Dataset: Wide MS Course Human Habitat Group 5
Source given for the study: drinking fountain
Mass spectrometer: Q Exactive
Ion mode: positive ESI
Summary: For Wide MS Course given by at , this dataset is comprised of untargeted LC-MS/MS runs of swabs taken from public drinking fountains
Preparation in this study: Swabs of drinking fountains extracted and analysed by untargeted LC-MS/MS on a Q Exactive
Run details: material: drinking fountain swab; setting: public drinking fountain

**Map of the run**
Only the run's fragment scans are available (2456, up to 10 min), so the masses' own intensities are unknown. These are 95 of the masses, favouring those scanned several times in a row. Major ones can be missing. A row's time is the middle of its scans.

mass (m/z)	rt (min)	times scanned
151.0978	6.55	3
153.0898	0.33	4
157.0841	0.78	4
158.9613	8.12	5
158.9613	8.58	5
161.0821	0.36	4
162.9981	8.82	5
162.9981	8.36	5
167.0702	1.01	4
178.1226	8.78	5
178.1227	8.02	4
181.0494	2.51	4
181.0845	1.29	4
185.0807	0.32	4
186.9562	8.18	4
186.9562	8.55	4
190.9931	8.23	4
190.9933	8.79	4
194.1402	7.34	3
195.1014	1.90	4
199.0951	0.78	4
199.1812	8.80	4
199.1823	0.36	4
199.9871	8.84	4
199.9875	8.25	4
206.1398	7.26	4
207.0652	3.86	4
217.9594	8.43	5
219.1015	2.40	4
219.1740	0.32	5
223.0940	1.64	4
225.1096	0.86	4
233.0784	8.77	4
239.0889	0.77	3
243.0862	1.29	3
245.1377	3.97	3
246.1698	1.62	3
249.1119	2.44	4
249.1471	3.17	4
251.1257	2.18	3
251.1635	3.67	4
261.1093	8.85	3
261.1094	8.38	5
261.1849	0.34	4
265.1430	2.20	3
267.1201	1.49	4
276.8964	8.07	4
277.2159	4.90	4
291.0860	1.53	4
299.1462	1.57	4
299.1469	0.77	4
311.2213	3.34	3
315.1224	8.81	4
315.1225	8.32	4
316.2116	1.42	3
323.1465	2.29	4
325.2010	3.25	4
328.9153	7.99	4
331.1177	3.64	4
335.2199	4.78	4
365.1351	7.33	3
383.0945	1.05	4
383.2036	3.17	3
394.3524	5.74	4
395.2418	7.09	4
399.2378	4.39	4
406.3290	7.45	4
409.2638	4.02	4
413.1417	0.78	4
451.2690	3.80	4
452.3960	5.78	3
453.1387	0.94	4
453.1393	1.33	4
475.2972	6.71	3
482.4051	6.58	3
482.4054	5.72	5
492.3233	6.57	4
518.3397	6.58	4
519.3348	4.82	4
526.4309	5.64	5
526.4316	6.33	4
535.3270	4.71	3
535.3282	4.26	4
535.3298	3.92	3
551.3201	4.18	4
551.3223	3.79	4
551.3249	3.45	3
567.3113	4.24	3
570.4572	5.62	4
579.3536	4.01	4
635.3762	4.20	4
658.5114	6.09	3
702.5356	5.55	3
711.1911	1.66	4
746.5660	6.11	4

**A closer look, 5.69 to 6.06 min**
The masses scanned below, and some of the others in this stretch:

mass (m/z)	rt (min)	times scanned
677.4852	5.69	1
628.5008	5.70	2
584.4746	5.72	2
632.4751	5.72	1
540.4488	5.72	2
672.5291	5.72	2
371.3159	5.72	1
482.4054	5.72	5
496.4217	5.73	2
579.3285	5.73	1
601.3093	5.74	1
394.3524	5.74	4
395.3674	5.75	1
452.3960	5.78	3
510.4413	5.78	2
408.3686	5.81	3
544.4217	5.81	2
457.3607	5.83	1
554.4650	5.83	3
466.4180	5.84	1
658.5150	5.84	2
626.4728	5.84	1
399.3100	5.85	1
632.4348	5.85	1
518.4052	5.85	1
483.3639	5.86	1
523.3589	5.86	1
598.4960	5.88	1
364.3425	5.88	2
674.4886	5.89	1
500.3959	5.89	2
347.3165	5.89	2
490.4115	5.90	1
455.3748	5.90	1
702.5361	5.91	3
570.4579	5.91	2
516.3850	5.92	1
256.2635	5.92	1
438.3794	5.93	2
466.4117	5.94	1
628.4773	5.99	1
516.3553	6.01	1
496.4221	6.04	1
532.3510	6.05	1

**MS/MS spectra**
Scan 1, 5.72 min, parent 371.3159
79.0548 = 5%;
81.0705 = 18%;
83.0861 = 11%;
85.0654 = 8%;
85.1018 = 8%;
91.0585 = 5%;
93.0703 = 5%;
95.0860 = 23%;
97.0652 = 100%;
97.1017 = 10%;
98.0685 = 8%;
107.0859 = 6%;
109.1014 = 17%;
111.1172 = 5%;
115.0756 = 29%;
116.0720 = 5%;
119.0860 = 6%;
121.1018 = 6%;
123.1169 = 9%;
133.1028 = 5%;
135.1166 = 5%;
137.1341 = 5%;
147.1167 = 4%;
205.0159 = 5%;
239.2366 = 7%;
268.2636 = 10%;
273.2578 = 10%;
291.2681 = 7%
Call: Tentative formulas, best first: C22H43O4+ 0.85. Top candidate: [M+H]+ of C22H42O4. Assuming C22H43O4+: assigned ions: 291.2681 C20H35O+, 273.2578 C20H33+, 239.2366 C16H31O+, 147.1167 C11H15+, 135.1166 C10H15+, 123.1169 C9H15+, 119.0860 C9H11+, 115.0756 C6H11O2+, 111.1172 C8H15+, 109.1014 C8H13+, 107.0859 C8H11+, 97.1017 C7H13+, 97.0652 C6H9O+, 95.0860 C7H11+, 93.0703 C7H9+, 85.1018 C6H13+, 85.0654 C5H9O+, 83.0861 C6H11+, 81.0705 C6H9+, 79.0548 C6H7+. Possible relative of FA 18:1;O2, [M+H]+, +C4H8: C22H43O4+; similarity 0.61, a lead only.

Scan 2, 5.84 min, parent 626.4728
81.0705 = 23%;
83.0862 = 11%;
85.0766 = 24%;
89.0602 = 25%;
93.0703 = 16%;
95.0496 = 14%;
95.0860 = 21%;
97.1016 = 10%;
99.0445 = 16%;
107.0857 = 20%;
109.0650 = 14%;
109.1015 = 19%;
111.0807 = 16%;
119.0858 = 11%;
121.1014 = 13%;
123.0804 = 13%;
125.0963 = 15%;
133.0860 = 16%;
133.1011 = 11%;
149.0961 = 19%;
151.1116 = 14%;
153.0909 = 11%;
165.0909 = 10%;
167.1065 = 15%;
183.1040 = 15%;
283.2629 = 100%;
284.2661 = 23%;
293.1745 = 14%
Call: Fragments with one fitting formula: 151.1116 C10H15O+, 119.0858 C9H11+, 111.0807 C7H11O+, 109.1015 C8H13+, 109.0650 C7H9O+, 107.0857 C8H11+, 99.0445 C5H7O2+, 97.1016 C7H13+, 95.0860 C7H11+, 95.0496 C6H7O+, 93.0703 C7H9+, 89.0602 C4H9O2+, 85.0766 C4H9N2+, 83.0862 C6H11+, 81.0705 C6H9+. Commonly read as 89.0602 (polyethylene glycol unit), though other structures fit.

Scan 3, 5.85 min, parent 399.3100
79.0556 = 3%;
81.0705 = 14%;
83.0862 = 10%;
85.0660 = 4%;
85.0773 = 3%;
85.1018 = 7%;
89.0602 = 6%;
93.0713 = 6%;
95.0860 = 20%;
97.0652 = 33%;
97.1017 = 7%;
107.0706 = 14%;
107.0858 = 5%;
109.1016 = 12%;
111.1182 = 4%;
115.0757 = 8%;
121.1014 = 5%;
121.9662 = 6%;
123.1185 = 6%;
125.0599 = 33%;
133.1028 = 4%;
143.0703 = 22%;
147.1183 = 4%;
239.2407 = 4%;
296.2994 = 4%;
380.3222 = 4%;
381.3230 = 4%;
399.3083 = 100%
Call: Ion formula probably C23H43O5+. Estimated probability 0.65.
Fragment ions:
  m/z 81.0705 C6H9+
  m/z 83.0862 C6H11+
  m/z 85.1018 C6H13+
  m/z 95.0860 C7H11+
  m/z 97.0652 C6H9O+
  m/z 97.1017 C7H13+
  m/z 107.0706 C4H11O3+
  m/z 107.0858 C8H11+
  m/z 109.1016 C8H13+
  m/z 115.0757 C6H11O2+
  m/z 125.0599 C7H9O2+
  m/z 143.0703 C7H11O3+
  m/z 399.3083 precursor

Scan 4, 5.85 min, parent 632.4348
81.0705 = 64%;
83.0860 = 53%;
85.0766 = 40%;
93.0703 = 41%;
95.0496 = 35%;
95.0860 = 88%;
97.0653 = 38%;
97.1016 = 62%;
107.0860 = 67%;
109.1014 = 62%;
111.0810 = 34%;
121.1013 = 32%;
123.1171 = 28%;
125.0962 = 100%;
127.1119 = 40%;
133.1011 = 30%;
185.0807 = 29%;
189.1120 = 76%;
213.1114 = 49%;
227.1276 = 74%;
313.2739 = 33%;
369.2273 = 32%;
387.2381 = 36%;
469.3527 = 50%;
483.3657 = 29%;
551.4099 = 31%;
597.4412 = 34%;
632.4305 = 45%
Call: Ion formula probably C33H62NO10+. The call may need more than this one scan. Estimated probability 0.63.
Fragment ions:
  m/z 81.0705 C6H9+
  m/z 83.0860 C6H11+
  m/z 93.0703 C7H9+
  m/z 95.0496 C6H7O+
  m/z 95.0860 C7H11+
  m/z 97.0653 C6H9O+
  m/z 97.1016 C7H13+
  m/z 107.0860 C8H11+
  m/z 109.1014 C8H13+
  m/z 111.0810 C7H11O+
  m/z 123.1171 C9H15+
  m/z 127.1119 C8H15O+
  m/z 185.0807 C9H13O4+
  m/z 189.1120 C9H17O4+
  m/z 213.1114 C11H17O4+
  m/z 227.1276 C12H19O4+
  m/z 313.2739 C19H37O3+
  m/z 369.2273 C20H33O6+
  m/z 387.2381 C20H35O7+
  m/z 469.3527 C27H49O6+ loss of C6H13NO4
  m/z 632.4305 precursor
Candidates for C33H58O10 [M+NH4]+, with the chance of each:
  CCCCCCCCCc1ccc(OCCOCCOCCOCCOCCOCCOCCOCCOC(C)=O)cc1, p=33%
  CCCCCCCCCc1ccc(OCCOCCOCCOCCOCCOCCOCCOCCOCC=O)cc1, p=3%
  other, p=64%

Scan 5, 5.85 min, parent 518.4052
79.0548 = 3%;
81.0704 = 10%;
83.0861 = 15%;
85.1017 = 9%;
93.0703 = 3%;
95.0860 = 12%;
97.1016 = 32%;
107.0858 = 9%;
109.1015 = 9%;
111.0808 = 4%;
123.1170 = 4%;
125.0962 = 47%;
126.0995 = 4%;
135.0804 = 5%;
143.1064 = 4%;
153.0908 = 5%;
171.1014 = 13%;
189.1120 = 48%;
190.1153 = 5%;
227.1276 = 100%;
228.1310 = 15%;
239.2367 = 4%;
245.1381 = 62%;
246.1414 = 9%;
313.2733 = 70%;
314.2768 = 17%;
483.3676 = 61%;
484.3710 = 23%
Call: Ion formula probably C28H56NO7+.
Fragment ions:
  m/z 81.0704 C6H9+
  m/z 83.0861 C6H11+
  m/z 85.1017 C6H13+
  m/z 95.0860 C7H11+
  m/z 97.1016 C7H13+
  m/z 107.0858 C8H11+
  m/z 109.1015 C8H13+
  m/z 171.1014 C9H15O3+
  m/z 189.1120 C9H17O4+
  m/z 227.1276 C12H19O4+
  m/z 239.2367 C16H31O+
  m/z 245.1381 C12H21O5+
  m/z 313.2733 C19H37O3+
  m/z 483.3676 C28H51O6+ loss of H2O + NH3

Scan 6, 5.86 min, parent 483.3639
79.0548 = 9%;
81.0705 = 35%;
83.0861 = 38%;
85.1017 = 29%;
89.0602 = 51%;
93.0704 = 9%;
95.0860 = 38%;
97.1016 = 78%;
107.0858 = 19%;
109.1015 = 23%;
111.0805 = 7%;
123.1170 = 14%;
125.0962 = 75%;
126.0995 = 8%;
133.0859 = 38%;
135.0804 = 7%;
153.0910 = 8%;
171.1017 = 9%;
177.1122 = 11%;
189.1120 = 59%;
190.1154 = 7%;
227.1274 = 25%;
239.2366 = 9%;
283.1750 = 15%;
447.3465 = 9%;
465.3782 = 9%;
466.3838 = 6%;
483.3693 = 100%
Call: Fragments with one fitting formula: 171.1017 C9H15O3+, 123.1170 C9H15+, 111.0805 C7H11O+, 109.1015 C8H13+, 107.0858 C8H11+, 97.1016 C7H13+, 95.0860 C7H11+, 93.0704 C7H9+, 89.0602 C4H9O2+, 85.1017 C6H13+, 83.0861 C6H11+, 81.0705 C6H9+, 79.0548 C6H7+. Commonly read as 89.0602 (polyethylene glycol unit), though other structures fit. Tentative formulas, best first: C23H51N2O8+ 0.09.

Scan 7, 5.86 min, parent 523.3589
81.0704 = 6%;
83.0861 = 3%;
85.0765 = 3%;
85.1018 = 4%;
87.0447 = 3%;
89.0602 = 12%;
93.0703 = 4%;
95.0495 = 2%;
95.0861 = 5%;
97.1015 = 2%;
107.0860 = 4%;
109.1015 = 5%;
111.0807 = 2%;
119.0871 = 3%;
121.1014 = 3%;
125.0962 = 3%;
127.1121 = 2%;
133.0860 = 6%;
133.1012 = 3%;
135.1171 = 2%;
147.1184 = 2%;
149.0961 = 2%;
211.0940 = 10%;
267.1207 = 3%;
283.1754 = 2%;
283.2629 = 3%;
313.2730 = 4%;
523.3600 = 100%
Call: Ion formula probably C28H52NaO7+.
Fragment ions:
  m/z 81.0704 C6H9+
  m/z 83.0861 C6H11+
  m/z 85.1018 C6H13+
  m/z 87.0447 C4H7O2+
  m/z 93.0703 C7H9+
  m/z 95.0495 C6H7O+
  m/z 95.0861 C7H11+
  m/z 97.1015 C7H13+
  m/z 107.0860 C8H11+
  m/z 109.1015 C8H13+
  m/z 111.0807 C7H11O+
  m/z 127.1121 C8H15O+
  m/z 135.1171 C10H15+
  m/z 211.0940 C9H16NaO4+
  m/z 267.1207 C12H20NaO5+
  m/z 283.1754 C12H27O7+
  m/z 283.2629 C18H35O2+
  m/z 313.2730 C19H37O3+
  m/z 523.3600 precursor

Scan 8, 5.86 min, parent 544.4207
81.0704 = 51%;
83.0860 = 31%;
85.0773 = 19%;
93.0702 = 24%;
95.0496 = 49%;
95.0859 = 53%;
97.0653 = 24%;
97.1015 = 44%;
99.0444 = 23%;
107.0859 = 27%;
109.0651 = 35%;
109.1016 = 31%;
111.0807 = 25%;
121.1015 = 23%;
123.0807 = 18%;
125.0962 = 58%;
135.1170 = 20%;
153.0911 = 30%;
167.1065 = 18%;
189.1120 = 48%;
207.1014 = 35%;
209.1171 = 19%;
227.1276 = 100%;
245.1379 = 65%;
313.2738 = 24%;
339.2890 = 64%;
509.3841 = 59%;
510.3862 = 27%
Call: Ion formula probably C30H58NO7+.
Fragment ions:
  m/z 81.0704 C6H9+
  m/z 83.0860 C6H11+
  m/z 93.0702 C7H9+
  m/z 95.0496 C6H7O+
  m/z 95.0859 C7H11+
  m/z 97.0653 C6H9O+
  m/z 97.1015 C7H13+
  m/z 99.0444 C5H7O2+
  m/z 107.0859 C8H11+
  m/z 109.0651 C7H9O+
  m/z 109.1016 C8H13+
  m/z 111.0807 C7H11O+
  m/z 135.1170 C10H15+
  m/z 167.1065 C10H15O2+
  m/z 189.1120 C9H17O4+
  m/z 207.1014 C12H15O3+
  m/z 209.1171 C12H17O3+
  m/z 227.1276 C12H19O4+
  m/z 245.1379 C12H21O5+
  m/z 313.2738 C19H37O3+
  m/z 339.2890 C21H39O3+
  m/z 509.3841 C30H53O6+ loss of H2O + NH3

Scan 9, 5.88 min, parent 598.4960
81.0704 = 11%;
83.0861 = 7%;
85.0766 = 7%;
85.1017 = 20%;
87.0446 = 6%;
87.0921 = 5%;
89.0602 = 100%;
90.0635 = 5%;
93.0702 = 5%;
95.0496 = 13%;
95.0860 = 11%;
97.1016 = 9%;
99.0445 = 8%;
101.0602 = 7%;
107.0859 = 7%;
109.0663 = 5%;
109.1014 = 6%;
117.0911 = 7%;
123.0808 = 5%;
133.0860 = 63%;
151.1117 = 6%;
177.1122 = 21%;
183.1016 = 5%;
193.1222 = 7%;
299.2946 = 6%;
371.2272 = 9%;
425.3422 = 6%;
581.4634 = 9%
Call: Fragments with one fitting formula: 151.1117 C10H15O+, 117.0911 C6H13O2+, 109.1014 C8H13+, 107.0859 C8H11+, 101.0602 C5H9O2+, 99.0445 C5H7O2+, 97.1016 C7H13+, 95.0860 C7H11+, 95.0496 C6H7O+, 93.0702 C7H9+, 89.0602 C4H9O2+, 87.0446 C4H7O2+, 85.1017 C6H13+, 85.0766 C4H9N2+, 83.0861 C6H11+, 81.0704 C6H9+. Commonly read as 89.0602 (polyethylene glycol unit), though other structures fit.

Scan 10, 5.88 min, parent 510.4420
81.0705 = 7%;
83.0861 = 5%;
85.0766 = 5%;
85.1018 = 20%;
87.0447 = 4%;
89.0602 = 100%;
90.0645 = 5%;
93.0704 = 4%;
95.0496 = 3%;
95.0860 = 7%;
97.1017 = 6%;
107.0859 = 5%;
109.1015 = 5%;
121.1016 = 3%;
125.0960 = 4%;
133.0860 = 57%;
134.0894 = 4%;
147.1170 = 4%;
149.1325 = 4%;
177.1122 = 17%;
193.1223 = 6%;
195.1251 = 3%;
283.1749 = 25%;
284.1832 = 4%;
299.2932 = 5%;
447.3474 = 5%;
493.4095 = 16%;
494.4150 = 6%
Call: Fragments with one fitting formula: 109.1015 C8H13+, 107.0859 C8H11+, 97.1017 C7H13+, 95.0860 C7H11+, 89.0602 C4H9O2+, 85.1018 C6H13+, 85.0766 C4H9N2+, 83.0861 C6H11+, 81.0705 C6H9+. Commonly read as 89.0602 (polyethylene glycol unit), though other structures fit.

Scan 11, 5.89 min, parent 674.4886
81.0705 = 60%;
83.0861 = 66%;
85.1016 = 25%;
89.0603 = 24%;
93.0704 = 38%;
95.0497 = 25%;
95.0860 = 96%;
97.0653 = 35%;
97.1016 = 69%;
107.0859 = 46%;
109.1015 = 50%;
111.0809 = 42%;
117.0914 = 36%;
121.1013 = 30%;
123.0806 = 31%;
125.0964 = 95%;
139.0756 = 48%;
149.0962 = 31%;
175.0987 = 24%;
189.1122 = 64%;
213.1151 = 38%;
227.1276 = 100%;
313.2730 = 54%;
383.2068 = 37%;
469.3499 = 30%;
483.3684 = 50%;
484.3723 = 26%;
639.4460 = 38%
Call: Fragments with one fitting formula: 139.0756 C8H11O2+, 117.0914 C6H13O2+, 111.0809 C7H11O+, 109.1015 C8H13+, 107.0859 C8H11+, 97.1016 C7H13+, 97.0653 C6H9O+, 95.0860 C7H11+, 95.0497 C6H7O+, 93.0704 C7H9+, 89.0603 C4H9O2+, 85.1016 C6H13+, 83.0861 C6H11+, 81.0705 C6H9+. Commonly read as 89.0603 (polyethylene glycol unit), though other structures fit.

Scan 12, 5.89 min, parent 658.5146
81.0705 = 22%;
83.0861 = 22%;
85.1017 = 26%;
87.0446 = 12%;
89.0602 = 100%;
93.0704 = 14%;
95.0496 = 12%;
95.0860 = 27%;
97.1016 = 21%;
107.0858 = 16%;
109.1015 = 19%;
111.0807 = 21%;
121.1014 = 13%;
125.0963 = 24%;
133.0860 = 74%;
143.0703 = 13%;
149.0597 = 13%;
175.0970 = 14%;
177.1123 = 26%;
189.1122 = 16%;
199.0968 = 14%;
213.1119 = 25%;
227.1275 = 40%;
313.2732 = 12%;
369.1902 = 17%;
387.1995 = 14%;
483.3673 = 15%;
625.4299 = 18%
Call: Fragments with one fitting formula: 143.0703 C7H11O3+, 111.0807 C7H11O+, 109.1015 C8H13+, 107.0858 C8H11+, 97.1016 C7H13+, 95.0860 C7H11+, 95.0496 C6H7O+, 93.0704 C7H9+, 89.0602 C4H9O2+, 87.0446 C4H7O2+, 85.1017 C6H13+, 83.0861 C6H11+, 81.0705 C6H9+. Commonly read as 89.0602 (polyethylene glycol unit), though other structures fit.

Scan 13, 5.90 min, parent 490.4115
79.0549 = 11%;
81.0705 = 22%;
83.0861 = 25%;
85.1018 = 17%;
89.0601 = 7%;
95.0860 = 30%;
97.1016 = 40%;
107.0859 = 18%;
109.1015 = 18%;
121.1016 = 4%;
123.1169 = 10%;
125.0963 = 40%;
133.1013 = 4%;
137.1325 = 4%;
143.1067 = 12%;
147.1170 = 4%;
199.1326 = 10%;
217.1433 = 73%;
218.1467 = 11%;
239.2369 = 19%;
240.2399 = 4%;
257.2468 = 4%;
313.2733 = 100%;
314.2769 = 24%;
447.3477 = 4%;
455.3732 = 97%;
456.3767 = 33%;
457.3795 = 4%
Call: Ion formula probably C27H56NO6+.
Fragment ions:
  m/z 79.0549 C6H7+
  m/z 81.0705 C6H9+
  m/z 83.0861 C6H11+
  m/z 85.1018 C6H13+
  m/z 95.0860 C7H11+
  m/z 97.1016 C7H13+
  m/z 107.0859 C8H11+
  m/z 109.1015 C8H13+
  m/z 123.1169 C9H15+
  m/z 137.1325 C10H17+
  m/z 143.1067 C8H15O2+
  m/z 147.1170 C11H15+
  m/z 199.1326 C11H19O3+
  m/z 217.1433 C11H21O4+
  m/z 239.2369 C16H31O+
  m/z 257.2468 C16H33O2+
  m/z 313.2733 C19H37O3+ loss of C8H19NO3
  m/z 455.3732 C27H51O5+ loss of H2O + NH3

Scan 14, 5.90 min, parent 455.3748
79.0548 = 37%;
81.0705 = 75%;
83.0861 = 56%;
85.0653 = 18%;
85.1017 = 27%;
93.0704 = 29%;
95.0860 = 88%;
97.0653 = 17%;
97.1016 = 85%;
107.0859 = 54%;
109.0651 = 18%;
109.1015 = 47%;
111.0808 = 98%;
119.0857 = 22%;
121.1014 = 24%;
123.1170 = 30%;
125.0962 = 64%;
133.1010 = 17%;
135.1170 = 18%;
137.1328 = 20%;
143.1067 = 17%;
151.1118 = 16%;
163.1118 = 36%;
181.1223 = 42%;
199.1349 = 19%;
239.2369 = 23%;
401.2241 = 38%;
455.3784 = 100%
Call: Fragments with one fitting formula: 163.1118 C11H15O+, 151.1118 C10H15O+, 143.1067 C8H15O2+, 137.1328 C10H17+, 135.1170 C10H15+, 123.1170 C9H15+, 119.0857 C9H11+, 111.0808 C7H11O+, 109.1015 C8H13+, 109.0651 C7H9O+, 107.0859 C8H11+, 97.1016 C7H13+, 97.0653 C6H9O+, 95.0860 C7H11+, 93.0704 C7H9+, 85.1017 C6H13+, 85.0653 C5H9O+, 83.0861 C6H11+, 81.0705 C6H9+, 79.0548 C6H7+. Tentative formulas, best first: C28H47N4O+ 0.10. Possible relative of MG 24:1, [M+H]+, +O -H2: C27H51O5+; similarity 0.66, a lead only.

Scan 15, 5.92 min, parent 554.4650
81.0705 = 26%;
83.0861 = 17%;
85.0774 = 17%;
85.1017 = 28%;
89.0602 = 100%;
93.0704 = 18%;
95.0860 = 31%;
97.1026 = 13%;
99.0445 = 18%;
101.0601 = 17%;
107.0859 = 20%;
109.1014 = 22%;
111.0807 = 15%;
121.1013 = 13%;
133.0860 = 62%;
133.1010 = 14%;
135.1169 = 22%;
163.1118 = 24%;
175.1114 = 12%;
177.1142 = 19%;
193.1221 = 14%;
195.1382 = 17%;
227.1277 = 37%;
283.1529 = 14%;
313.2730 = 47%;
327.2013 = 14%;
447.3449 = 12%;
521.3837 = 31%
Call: Ion formula probably C29H64NO8+. This scan alone may not settle the call. Estimated probability 0.72.
Fragment ions:
  m/z 81.0705 C6H9+
  m/z 83.0861 C6H11+
  m/z 85.1017 C6H13+
  m/z 93.0704 C7H9+
  m/z 95.0860 C7H11+
  m/z 99.0445 C5H7O2+
  m/z 101.0601 C5H9O2+
  m/z 107.0859 C8H11+
  m/z 109.1014 C8H13+
  m/z 111.0807 C7H11O+
  m/z 135.1169 C10H15+
  m/z 163.1118 C11H15O+
  m/z 175.1114 C12H15O+
  m/z 193.1221 C12H17O2+
  m/z 195.1382 C12H19O2+
  m/z 227.1277 C12H19O4+
  m/z 327.2013 C14H31O8+
Candidates for C29H60O8 [M+NH4]+, with the chance of each:
  CCCCCCCCCCCCCCCOCCOCCOCCOCCOCCOCCOCCO, p=26%
  CC(C)CCCC(C)CCCC(C)CCOCCOCCOCCOCCOCCOCCOCCO, p=3%
  other, p=71%

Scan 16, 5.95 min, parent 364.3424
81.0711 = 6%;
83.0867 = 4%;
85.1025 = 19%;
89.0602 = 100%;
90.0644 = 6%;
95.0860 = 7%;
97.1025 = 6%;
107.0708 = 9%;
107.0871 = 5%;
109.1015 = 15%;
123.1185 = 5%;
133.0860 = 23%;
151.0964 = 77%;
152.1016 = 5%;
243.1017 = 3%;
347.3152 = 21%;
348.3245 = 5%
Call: [M+NH4]+ of C20H42O4; a weak lead is 2-[2-(2-tetradecoxyethoxy)ethoxy]ethanol, CCCCCCCCCCCCCCOCCOCCOCCO or something close to it. Estimated probability 0.59. Likely class: Organooxygen compounds.
Fragment ions:
  m/z 95.0860 C7H11+
  m/z 107.0708 C4H11O3+
  m/z 109.1015 C8H13+
  m/z 151.0964 C6H15O4+
  m/z 347.3152 C20H43O4+ loss of NH3

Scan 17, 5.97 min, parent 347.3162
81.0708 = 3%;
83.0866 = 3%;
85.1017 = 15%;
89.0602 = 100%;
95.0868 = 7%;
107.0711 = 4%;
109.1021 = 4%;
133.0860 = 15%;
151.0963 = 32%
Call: Elutes with scan 16, and the two masses fit one molecule, C20H42O4, as [M+NH4]+ there and [M+H]+ here. The ion is then C20H43O4+.
Fragment ions:
  m/z 85.1017 C6H13+
  m/z 107.0711 C4H11O3+
  m/z 151.0963 C6H15O4+ loss of C14H28

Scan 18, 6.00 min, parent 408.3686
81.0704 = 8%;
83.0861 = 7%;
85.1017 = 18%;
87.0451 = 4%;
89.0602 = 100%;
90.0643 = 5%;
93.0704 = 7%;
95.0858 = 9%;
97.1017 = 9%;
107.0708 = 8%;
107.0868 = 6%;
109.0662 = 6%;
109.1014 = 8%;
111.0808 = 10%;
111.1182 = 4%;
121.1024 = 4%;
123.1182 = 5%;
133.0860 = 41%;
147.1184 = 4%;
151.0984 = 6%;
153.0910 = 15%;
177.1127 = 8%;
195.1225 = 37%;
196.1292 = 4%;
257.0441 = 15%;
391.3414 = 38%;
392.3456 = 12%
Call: [M+NH4]+ of C22H46O5; a weak lead is 2-[2-[2-(2-tetradecoxyethoxy)ethoxy]ethoxy]ethanol, CCCCCCCCCCCCCCOCCOCCOCCOCCO or something close to it. Estimated probability 0.67. Likely class: Organooxygen compounds.
Fragment ions:
  m/z 81.0704 C6H9+
  m/z 83.0861 C6H11+
  m/z 85.1017 C6H13+
  m/z 93.0704 C7H9+
  m/z 95.0858 C7H11+
  m/z 97.1017 C7H13+
  m/z 107.0708 C4H11O3+
  m/z 109.1014 C8H13+
  m/z 111.0808 C7H11O+
  m/z 195.1225 C8H19O5+
  m/z 391.3414 C22H47O5+ loss of NH3

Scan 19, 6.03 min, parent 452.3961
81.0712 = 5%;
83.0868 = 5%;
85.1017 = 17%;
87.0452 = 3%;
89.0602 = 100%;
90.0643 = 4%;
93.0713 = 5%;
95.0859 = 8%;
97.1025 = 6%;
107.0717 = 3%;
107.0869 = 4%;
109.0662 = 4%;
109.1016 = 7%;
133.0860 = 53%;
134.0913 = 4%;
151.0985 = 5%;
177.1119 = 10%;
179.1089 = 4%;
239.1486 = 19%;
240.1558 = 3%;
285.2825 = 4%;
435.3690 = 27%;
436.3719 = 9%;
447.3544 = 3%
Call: [M+NH4]+ of C24H50O6; a weak lead is CCCCCCCCCCCCCCOCCOCCOCCOCCOCCO or something close to it. Estimated probability 0.53.
Fragment ions:
  m/z 85.1017 C6H13+
  m/z 95.0859 C7H11+
  m/z 109.1016 C8H13+
  m/z 239.1486 C10H23O6+
  m/z 435.3690 C24H51O6+ loss of NH3

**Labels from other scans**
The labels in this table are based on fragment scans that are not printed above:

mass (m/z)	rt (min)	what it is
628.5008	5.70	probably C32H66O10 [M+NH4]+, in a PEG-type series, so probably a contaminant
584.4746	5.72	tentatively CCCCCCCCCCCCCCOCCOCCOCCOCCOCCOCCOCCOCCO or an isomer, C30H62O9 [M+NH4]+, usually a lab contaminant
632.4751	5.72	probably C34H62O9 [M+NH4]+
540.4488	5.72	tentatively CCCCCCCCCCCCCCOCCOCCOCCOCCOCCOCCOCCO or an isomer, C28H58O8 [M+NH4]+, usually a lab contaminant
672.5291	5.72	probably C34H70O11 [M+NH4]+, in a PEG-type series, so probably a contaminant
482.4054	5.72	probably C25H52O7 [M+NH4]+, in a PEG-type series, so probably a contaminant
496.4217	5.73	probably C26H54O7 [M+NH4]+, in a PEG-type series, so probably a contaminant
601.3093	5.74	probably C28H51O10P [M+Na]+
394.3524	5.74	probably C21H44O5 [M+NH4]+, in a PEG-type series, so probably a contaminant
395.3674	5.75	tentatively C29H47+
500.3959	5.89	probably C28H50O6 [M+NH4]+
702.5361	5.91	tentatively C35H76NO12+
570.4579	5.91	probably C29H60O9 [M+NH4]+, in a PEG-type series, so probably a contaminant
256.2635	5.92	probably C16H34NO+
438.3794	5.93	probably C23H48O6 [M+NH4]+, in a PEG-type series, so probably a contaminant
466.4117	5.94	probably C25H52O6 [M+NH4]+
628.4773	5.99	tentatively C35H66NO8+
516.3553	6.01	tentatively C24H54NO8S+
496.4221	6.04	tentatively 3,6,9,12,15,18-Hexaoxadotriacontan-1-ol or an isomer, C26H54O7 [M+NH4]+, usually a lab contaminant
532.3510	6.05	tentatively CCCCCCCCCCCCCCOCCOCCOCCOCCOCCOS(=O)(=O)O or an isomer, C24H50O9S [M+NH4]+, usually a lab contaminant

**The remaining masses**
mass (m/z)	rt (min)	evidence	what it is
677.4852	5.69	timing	probably [M+Na]+ of the molecule that gives 672.5291 (C34H70O11), in a PEG-type series, so probably a contaminant
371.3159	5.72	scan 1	unknown
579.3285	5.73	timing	probably [M+H]+ of the molecule that gives 601.3093 (C28H51O10P)
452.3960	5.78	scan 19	tentatively CCCCCCCCCCCCCCOCCOCCOCCOCCOCCO or an isomer, C24H50O6 [M+NH4]+, usually a lab contaminant
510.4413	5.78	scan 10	unknown
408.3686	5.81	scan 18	tentatively 2-[2-[2-(2-tetradecoxyethoxy)ethoxy]ethoxy]ethanol or an isomer, C22H46O5 [M+NH4]+, usually a lab contaminant
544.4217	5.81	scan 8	tentatively C30H58NO7+
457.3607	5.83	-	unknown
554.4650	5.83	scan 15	tentatively C29H64NO8+
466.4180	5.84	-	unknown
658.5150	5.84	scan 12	unknown
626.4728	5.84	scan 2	unknown
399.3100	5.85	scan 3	tentatively C23H43O5+
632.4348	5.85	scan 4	tentatively C33H62NO10+
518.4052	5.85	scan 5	tentatively C28H56NO7+
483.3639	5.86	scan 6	unknown
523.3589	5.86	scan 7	tentatively C28H52NaO7+
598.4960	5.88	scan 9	unknown
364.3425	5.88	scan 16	tentatively 2-[2-(2-tetradecoxyethoxy)ethoxy]ethanol or an isomer, C20H42O4 [M+NH4]+, usually a lab contaminant
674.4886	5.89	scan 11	unknown
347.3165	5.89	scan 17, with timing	probably [M+H]+ of the molecule that gives 364.3425 (tentatively 2-[2-(2-tetradecoxyethoxy)ethoxy]ethanol or an isomer), usually a lab contaminant
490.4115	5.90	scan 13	tentatively C27H56NO6+
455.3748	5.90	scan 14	unknown
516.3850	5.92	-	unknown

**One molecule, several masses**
- At 5.72 min, 2 masses probably come from one molecule, C34H70O11, in a PEG-type series, so probably a contaminant: 672.5291 [M+NH4]+ and 677.4852 [M+Na]+.
- At 5.74 min, 2 masses probably come from one molecule, C28H51O10P: 601.3093 [M+Na]+ and 579.3285 [M+H]+.
- At 5.88 min, 2 masses probably come from one molecule, tentatively 2-[2-(2-tetradecoxyethoxy)ethoxy]ethanol or an isomer (C20H42O4), usually a lab contaminant: 364.3425 [M+NH4]+ and 347.3165 [M+H]+.